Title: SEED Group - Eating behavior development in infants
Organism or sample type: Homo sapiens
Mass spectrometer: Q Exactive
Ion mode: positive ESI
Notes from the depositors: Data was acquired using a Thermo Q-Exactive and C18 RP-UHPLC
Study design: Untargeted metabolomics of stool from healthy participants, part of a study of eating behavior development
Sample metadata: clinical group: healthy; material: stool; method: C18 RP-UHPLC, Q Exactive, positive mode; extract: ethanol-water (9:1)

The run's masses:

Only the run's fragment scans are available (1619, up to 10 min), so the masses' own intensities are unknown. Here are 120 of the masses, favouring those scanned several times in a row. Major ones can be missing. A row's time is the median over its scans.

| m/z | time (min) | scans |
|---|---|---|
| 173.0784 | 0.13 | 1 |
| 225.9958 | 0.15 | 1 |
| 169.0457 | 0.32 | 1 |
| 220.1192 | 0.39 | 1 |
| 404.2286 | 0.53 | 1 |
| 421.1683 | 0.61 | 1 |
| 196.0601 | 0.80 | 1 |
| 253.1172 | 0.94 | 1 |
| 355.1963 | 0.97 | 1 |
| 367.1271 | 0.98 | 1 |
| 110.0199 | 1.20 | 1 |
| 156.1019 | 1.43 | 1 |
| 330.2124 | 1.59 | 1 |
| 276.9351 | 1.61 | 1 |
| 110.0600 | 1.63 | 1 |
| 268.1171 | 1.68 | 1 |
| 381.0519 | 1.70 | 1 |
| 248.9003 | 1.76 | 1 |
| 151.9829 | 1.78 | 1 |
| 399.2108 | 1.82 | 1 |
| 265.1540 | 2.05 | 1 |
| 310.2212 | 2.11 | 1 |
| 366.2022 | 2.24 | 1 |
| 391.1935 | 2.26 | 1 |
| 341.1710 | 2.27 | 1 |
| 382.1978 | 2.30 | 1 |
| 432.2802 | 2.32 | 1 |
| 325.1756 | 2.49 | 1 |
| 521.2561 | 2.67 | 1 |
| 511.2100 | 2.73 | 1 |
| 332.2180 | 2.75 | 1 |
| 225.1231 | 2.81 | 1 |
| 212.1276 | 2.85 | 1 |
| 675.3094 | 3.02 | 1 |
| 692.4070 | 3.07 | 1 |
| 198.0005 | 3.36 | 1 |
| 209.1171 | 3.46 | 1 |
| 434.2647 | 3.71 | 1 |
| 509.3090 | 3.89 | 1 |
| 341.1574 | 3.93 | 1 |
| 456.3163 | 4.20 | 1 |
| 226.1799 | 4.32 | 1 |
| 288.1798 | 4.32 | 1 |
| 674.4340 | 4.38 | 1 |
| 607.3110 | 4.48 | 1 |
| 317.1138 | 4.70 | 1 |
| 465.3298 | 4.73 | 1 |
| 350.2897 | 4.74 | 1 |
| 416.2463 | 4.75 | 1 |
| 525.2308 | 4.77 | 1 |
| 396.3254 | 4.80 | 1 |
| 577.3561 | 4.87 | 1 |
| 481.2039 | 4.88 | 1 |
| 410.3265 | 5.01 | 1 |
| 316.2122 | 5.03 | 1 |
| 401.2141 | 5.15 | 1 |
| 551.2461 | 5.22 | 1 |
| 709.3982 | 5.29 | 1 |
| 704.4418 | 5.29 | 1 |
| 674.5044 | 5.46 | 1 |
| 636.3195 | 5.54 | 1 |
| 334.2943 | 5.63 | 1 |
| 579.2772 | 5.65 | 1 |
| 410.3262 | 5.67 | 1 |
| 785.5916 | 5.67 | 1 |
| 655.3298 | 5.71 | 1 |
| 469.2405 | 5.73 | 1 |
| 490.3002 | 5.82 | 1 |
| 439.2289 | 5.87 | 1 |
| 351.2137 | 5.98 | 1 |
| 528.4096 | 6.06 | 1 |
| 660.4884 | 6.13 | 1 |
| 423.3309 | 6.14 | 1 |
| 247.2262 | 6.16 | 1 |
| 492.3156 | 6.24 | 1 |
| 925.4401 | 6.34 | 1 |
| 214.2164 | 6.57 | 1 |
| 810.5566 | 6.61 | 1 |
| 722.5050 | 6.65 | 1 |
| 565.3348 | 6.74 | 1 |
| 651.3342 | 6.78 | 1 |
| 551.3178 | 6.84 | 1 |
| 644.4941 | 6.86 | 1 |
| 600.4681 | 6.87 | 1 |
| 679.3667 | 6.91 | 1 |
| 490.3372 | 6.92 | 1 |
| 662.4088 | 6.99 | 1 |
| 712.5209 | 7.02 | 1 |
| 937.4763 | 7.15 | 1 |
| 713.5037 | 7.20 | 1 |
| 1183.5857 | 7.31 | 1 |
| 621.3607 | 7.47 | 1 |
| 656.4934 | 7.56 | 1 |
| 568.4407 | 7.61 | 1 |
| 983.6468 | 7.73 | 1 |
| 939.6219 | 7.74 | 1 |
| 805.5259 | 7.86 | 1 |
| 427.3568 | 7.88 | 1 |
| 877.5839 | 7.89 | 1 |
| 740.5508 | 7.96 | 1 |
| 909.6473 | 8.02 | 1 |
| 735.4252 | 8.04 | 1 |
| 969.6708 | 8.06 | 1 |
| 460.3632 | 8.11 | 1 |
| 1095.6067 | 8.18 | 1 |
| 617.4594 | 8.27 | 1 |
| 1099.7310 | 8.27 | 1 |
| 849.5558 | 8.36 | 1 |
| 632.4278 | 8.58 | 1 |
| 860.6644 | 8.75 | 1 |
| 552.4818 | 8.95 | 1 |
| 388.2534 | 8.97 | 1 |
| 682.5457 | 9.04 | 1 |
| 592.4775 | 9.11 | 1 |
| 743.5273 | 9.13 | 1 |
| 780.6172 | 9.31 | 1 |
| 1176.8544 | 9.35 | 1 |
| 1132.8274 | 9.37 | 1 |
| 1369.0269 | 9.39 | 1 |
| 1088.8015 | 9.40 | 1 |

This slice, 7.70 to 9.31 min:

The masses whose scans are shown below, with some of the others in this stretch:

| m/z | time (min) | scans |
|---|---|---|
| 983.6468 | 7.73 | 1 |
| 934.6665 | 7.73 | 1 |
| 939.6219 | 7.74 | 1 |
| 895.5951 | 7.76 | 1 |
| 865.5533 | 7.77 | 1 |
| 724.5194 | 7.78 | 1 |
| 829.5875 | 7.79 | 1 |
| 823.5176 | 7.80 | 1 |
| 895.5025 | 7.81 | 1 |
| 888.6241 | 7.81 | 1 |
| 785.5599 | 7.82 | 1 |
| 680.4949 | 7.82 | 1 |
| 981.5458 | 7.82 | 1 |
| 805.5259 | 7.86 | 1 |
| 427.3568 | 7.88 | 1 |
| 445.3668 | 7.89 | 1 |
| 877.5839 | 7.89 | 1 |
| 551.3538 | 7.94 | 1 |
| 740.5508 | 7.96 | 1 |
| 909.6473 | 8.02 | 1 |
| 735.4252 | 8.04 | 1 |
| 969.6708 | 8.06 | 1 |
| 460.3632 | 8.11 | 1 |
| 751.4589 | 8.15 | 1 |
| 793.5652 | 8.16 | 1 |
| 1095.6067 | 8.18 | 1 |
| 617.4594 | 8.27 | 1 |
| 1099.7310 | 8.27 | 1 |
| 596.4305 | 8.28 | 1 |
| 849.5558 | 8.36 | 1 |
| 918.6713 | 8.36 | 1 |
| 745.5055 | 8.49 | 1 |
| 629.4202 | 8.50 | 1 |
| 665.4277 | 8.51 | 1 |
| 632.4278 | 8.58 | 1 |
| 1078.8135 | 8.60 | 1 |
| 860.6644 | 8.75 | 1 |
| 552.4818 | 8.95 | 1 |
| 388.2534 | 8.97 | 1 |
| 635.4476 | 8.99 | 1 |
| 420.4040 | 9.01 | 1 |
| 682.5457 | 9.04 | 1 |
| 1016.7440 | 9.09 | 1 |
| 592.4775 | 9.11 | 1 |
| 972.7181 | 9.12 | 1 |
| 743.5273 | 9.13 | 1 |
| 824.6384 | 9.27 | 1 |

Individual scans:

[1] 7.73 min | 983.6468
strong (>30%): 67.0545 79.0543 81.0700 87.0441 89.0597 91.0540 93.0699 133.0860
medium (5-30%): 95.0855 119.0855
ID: Ion C48H96NaO18+, likely [M+Na]+ of C48H96O18; structure open. This ion alone may not settle the call. Estimated probability 0.86.

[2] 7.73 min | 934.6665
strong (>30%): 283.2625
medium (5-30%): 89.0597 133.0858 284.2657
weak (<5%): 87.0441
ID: Assigned ions: 283.2625 C18H35O2+, 89.0597 C4H9O2+, 87.0441 C4H7O2+. Likely CCCCCCCCCCCCCCCC(=O)OCCOCCOCCOCCOCCOCCOCCOCCOCCOCCOCCOCCOCCOCCOCCO or a close isomer (C46H92O17, [M+NH4]+). Estimated probability 0.71. Likely class: Fatty Acyls.

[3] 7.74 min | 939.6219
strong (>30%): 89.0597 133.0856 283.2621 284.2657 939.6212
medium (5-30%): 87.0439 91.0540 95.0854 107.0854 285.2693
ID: Elutes with scan 2, and together they fit one molecule, C46H92O17, as [M+NH4]+ there and [M+Na]+ here. Tentatively CCCCCCCCCCCCCCCC(=O)OCCOCCOCCOCCOCCOCCOCCOCCOCCOCCOCCOCCOCCOCCOCCO or a related isomer (C46H92O17, [M+Na]+). Estimated probability 0.66. Likely class: Fatty Acyls. This ion alone may not settle the call.

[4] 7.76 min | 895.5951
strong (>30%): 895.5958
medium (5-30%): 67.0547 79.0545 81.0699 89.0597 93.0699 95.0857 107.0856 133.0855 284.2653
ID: Tentatively CCCCCCCCCCCCCCCC(=O)OCCOCCOCCOCCOCCOCCOCCOCCOCCOCCOCCOCCOCCOCCO or a related isomer (C44H88O16, [M+Na]+). This ion alone may not settle the call. Estimated probability 0.56.

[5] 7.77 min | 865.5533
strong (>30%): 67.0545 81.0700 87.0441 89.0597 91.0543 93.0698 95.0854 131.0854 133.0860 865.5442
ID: Ion C42H82NaO16+, likely [M+Na]+ of C42H82O16; structure open. This ion alone may not settle the call. Estimated probability 0.72.

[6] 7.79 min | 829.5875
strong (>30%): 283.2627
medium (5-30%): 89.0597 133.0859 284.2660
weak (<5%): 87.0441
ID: Assigned ions: 283.2627 C18H35O2+, 89.0597 C4H9O2+. Tentatively CCCCCCCCCCCCCCCC(=O)OCCOCCOCCOCCOCCOCCOCCOCCOCCOCCOCCOCCOCCO or a related isomer (C42H84O15, [M+H]+). Estimated probability 0.66.

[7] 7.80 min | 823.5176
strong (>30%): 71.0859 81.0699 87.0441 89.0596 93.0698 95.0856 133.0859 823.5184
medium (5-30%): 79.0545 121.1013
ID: Tentatively CCCCCCCCCCCCCCCC(=O)OCCOCCOCCOCCOCCOCCOCCOCCOCCOCCOCCOCCO or a related isomer (C40H80O14, [M+K]+). This ion alone may not settle the call. Estimated probability 0.63.

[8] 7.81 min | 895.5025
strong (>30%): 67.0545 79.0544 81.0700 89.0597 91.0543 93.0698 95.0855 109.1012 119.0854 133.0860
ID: Low-mass fragments fit 95.0855 C7H11+, 93.0698 C7H9+, 89.0597 C4H9O2+, 81.0700 C6H9+, 67.0545 C5H7+. Often a marker: 89.0597 (polyethylene glycol unit); isomers are possible. No confident formula. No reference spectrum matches.

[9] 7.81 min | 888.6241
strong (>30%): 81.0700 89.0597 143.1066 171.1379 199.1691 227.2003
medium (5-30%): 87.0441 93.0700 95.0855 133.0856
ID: Ion C44H90NO16+, likely [M+NH4]+ of C44H86O16; structure open. Estimated probability 0.73.

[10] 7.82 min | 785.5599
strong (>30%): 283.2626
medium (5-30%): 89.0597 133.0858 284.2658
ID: Comes out with scan 7, and the two masses fit one molecule, C40H80O14, as [M+K]+ there and [M+H]+ here. Likely CCCCCCCCCCCCCCCC(=O)OCCOCCOCCOCCOCCOCCOCCOCCOCCOCCOCCOCCO or a close isomer (C40H80O14, [M+H]+). Estimated probability 0.72.

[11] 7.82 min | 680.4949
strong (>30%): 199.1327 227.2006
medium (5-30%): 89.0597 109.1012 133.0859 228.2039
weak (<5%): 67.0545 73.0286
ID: Assigned ions: 227.2006 C14H27O2+, 199.1327 C11H19O3+. Ion C35H70NO11+, likely [M+NH4]+ of C35H66O11; structure open. Estimated probability 0.77.

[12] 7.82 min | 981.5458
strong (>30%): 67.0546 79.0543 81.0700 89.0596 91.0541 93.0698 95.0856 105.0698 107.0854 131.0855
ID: Low-mass fragments fit 95.0856 C7H11+, 93.0698 C7H9+, 89.0596 C4H9O2+, 81.0700 C6H9+, 67.0546 C5H7+. Often a marker: 89.0596 (polyethylene glycol unit); isomers are possible. No confident formula. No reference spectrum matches.

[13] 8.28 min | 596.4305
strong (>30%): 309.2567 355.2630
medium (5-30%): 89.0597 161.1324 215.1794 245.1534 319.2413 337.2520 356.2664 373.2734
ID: Fragment formulas: 373.2734 C24H37O3+, 355.2630 C24H35O2+, 337.2520 C24H33O+, 309.2567 C23H33+, 245.1534 C16H21O2+, 161.1324 C12H17+. Ion C37H58NO5+, likely [M+NH4]+ of C37H54O5; structure open. Estimated probability 0.82.
Candidates for C37H54O5 [M+NH4]+, with the chance of each:
0.18 CC(C)Cc1ccc(C(C)C(=O)OC2CCC3(C)C(CCC4C3CC(=O)C3(C)C(C(C)CCC(=O)O)CCC43)C2)cc1 (in silico)
0.82 none of these

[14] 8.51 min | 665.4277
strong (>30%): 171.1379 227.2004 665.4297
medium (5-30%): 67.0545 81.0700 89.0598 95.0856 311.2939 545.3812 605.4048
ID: Neutral losses: C2H4O2 to 605.4048. Low-mass fragments fit 95.0856 C7H11+, 89.0598 C4H9O2+, 81.0700 C6H9+, 67.0545 C5H7+. Tentative formulas, best first: C37H61O10+ 0.19. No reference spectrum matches.

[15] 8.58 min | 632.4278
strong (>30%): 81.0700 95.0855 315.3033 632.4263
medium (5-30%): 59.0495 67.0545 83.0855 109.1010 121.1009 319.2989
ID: Low-mass fragments fit 121.1009 C9H13+, 109.1010 C8H13+, 95.0855 C7H11+, 81.0700 C6H9+, 67.0545 C5H7+. Tentative formulas, best first: C33H63NO8P+ 0.62. The first would be C33H62NO8P as [M+H]+. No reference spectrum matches.

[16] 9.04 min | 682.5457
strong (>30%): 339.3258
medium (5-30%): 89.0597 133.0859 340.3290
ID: Ion C36H76NO10+, likely [M+NH4]+ of C36H72O10; structure open. Estimated probability 0.85.
Candidates for C36H72O10 [M+NH4]+, with the chance of each:
0.18 CCCCCCCCCCCCCCCCCCCC(=O)OCCOCCOCCOCCOCCOCCOCCOCCO (in silico)
0.05 CCCCCCCCC=CCCCCCCCCOCCOCCOCCOCCOCCOCCOCCOCCOCCO
0.77 none of these

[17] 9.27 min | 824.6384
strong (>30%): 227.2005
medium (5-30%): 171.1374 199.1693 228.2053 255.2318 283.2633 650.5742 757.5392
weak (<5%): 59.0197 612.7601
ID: Ion C44H90NO12+, likely [M+NH4]+ of C44H86O12; structure open. Estimated probability 0.77.
Candidates for C44H86O12 [M+NH4]+, with the chance of each:
0.19 CCCCCCCCCCCCCC(=O)OCCOCCOCCOCCOCCOCCOCCOCCOCCOC(=O)CCCCCCCCCCC (in silico)
0.81 none of these

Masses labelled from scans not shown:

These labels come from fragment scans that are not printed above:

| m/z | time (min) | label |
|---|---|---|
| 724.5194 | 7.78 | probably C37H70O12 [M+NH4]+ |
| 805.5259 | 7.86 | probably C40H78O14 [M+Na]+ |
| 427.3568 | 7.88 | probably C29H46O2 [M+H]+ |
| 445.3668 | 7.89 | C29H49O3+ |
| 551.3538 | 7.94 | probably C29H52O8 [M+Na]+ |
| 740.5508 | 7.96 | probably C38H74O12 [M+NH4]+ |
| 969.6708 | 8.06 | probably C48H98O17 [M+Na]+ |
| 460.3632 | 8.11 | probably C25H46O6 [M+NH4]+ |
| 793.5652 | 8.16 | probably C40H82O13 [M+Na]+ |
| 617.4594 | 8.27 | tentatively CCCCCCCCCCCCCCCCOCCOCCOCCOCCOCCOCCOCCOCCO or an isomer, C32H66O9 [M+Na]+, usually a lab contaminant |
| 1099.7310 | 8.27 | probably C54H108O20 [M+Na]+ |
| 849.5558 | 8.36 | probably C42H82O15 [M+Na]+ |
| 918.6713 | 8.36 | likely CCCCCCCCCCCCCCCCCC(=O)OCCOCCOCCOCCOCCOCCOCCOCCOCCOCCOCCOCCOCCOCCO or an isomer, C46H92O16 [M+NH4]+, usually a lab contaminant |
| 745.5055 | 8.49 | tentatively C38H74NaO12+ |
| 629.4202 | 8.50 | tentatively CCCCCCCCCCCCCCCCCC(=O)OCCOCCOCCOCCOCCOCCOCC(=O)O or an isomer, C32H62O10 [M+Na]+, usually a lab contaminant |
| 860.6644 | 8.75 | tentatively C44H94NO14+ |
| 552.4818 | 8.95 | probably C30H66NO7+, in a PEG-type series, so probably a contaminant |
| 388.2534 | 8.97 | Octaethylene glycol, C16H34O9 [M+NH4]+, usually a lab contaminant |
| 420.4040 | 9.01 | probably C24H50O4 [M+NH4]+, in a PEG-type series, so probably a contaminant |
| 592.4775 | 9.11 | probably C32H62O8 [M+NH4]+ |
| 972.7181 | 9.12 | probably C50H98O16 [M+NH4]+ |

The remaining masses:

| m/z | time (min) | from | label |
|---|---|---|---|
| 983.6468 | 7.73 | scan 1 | probably C48H96O18 [M+Na]+ |
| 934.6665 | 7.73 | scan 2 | likely CCCCCCCCCCCCCCCC(=O)OCCOCCOCCOCCOCCOCCOCCOCCOCCOCCOCCOCCOCCOCCOCCO or an isomer, C46H92O17 [M+NH4]+, usually a lab contaminant |
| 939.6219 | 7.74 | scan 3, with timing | probably [M+Na]+ of the molecule that gives 934.6665 (C46H92O17), usually a lab contaminant |
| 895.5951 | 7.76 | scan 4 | tentatively CCCCCCCCCCCCCCCC(=O)OCCOCCOCCOCCOCCOCCOCCOCCOCCOCCOCCOCCOCCOCCO or an isomer, C44H88O16 [M+Na]+, usually a lab contaminant |
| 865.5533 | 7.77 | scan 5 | probably C42H82O16 [M+Na]+ |
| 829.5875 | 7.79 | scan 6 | tentatively CCCCCCCCCCCCCCCC(=O)OCCOCCOCCOCCOCCOCCOCCOCCOCCOCCOCCOCCOCCO or an isomer, C42H84O15 [M+H]+, usually a lab contaminant |
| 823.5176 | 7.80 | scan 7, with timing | probably [M+K]+ of the molecule that gives 785.5599 (C40H80O14), usually a lab contaminant |
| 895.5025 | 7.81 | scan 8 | unknown |
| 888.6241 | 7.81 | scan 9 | probably C44H86O16 [M+NH4]+ |
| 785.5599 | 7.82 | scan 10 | likely CCCCCCCCCCCCCCCC(=O)OCCOCCOCCOCCOCCOCCOCCOCCOCCOCCOCCOCCO or an isomer, C40H80O14 [M+H]+, usually a lab contaminant |
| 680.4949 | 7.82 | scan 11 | probably C35H66O11 [M+NH4]+ |
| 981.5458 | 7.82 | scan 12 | unknown |
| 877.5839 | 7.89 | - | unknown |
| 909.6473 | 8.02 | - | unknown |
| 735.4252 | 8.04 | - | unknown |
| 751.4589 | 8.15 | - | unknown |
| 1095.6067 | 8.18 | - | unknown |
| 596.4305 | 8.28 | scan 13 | probably C37H54O5 [M+NH4]+ |
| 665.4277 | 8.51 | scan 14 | unknown |
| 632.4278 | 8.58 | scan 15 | unknown |
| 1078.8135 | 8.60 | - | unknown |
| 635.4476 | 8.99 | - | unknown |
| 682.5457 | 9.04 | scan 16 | probably C36H72O10 [M+NH4]+ |
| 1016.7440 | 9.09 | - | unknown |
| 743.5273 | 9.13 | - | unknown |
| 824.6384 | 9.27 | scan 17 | probably C44H86O12 [M+NH4]+ |

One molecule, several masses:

- At 7.73 min, 2 masses probably come from one molecule, likely CCCCCCCCCCCCCCCC(=O)OCCOCCOCCOCCOCCOCCOCCOCCOCCOCCOCCOCCOCCOCCOCCO or an isomer (C46H92O17), usually a lab contaminant: 934.6665 [M+NH4]+ and 939.6219 [M+Na]+.
- At 7.82 min, 2 masses probably come from one molecule, likely CCCCCCCCCCCCCCCC(=O)OCCOCCOCCOCCOCCOCCOCCOCCOCCOCCOCCOCCO or an isomer (C40H80O14), usually a lab contaminant: 785.5599 [M+H]+ and 823.5176 [M+K]+.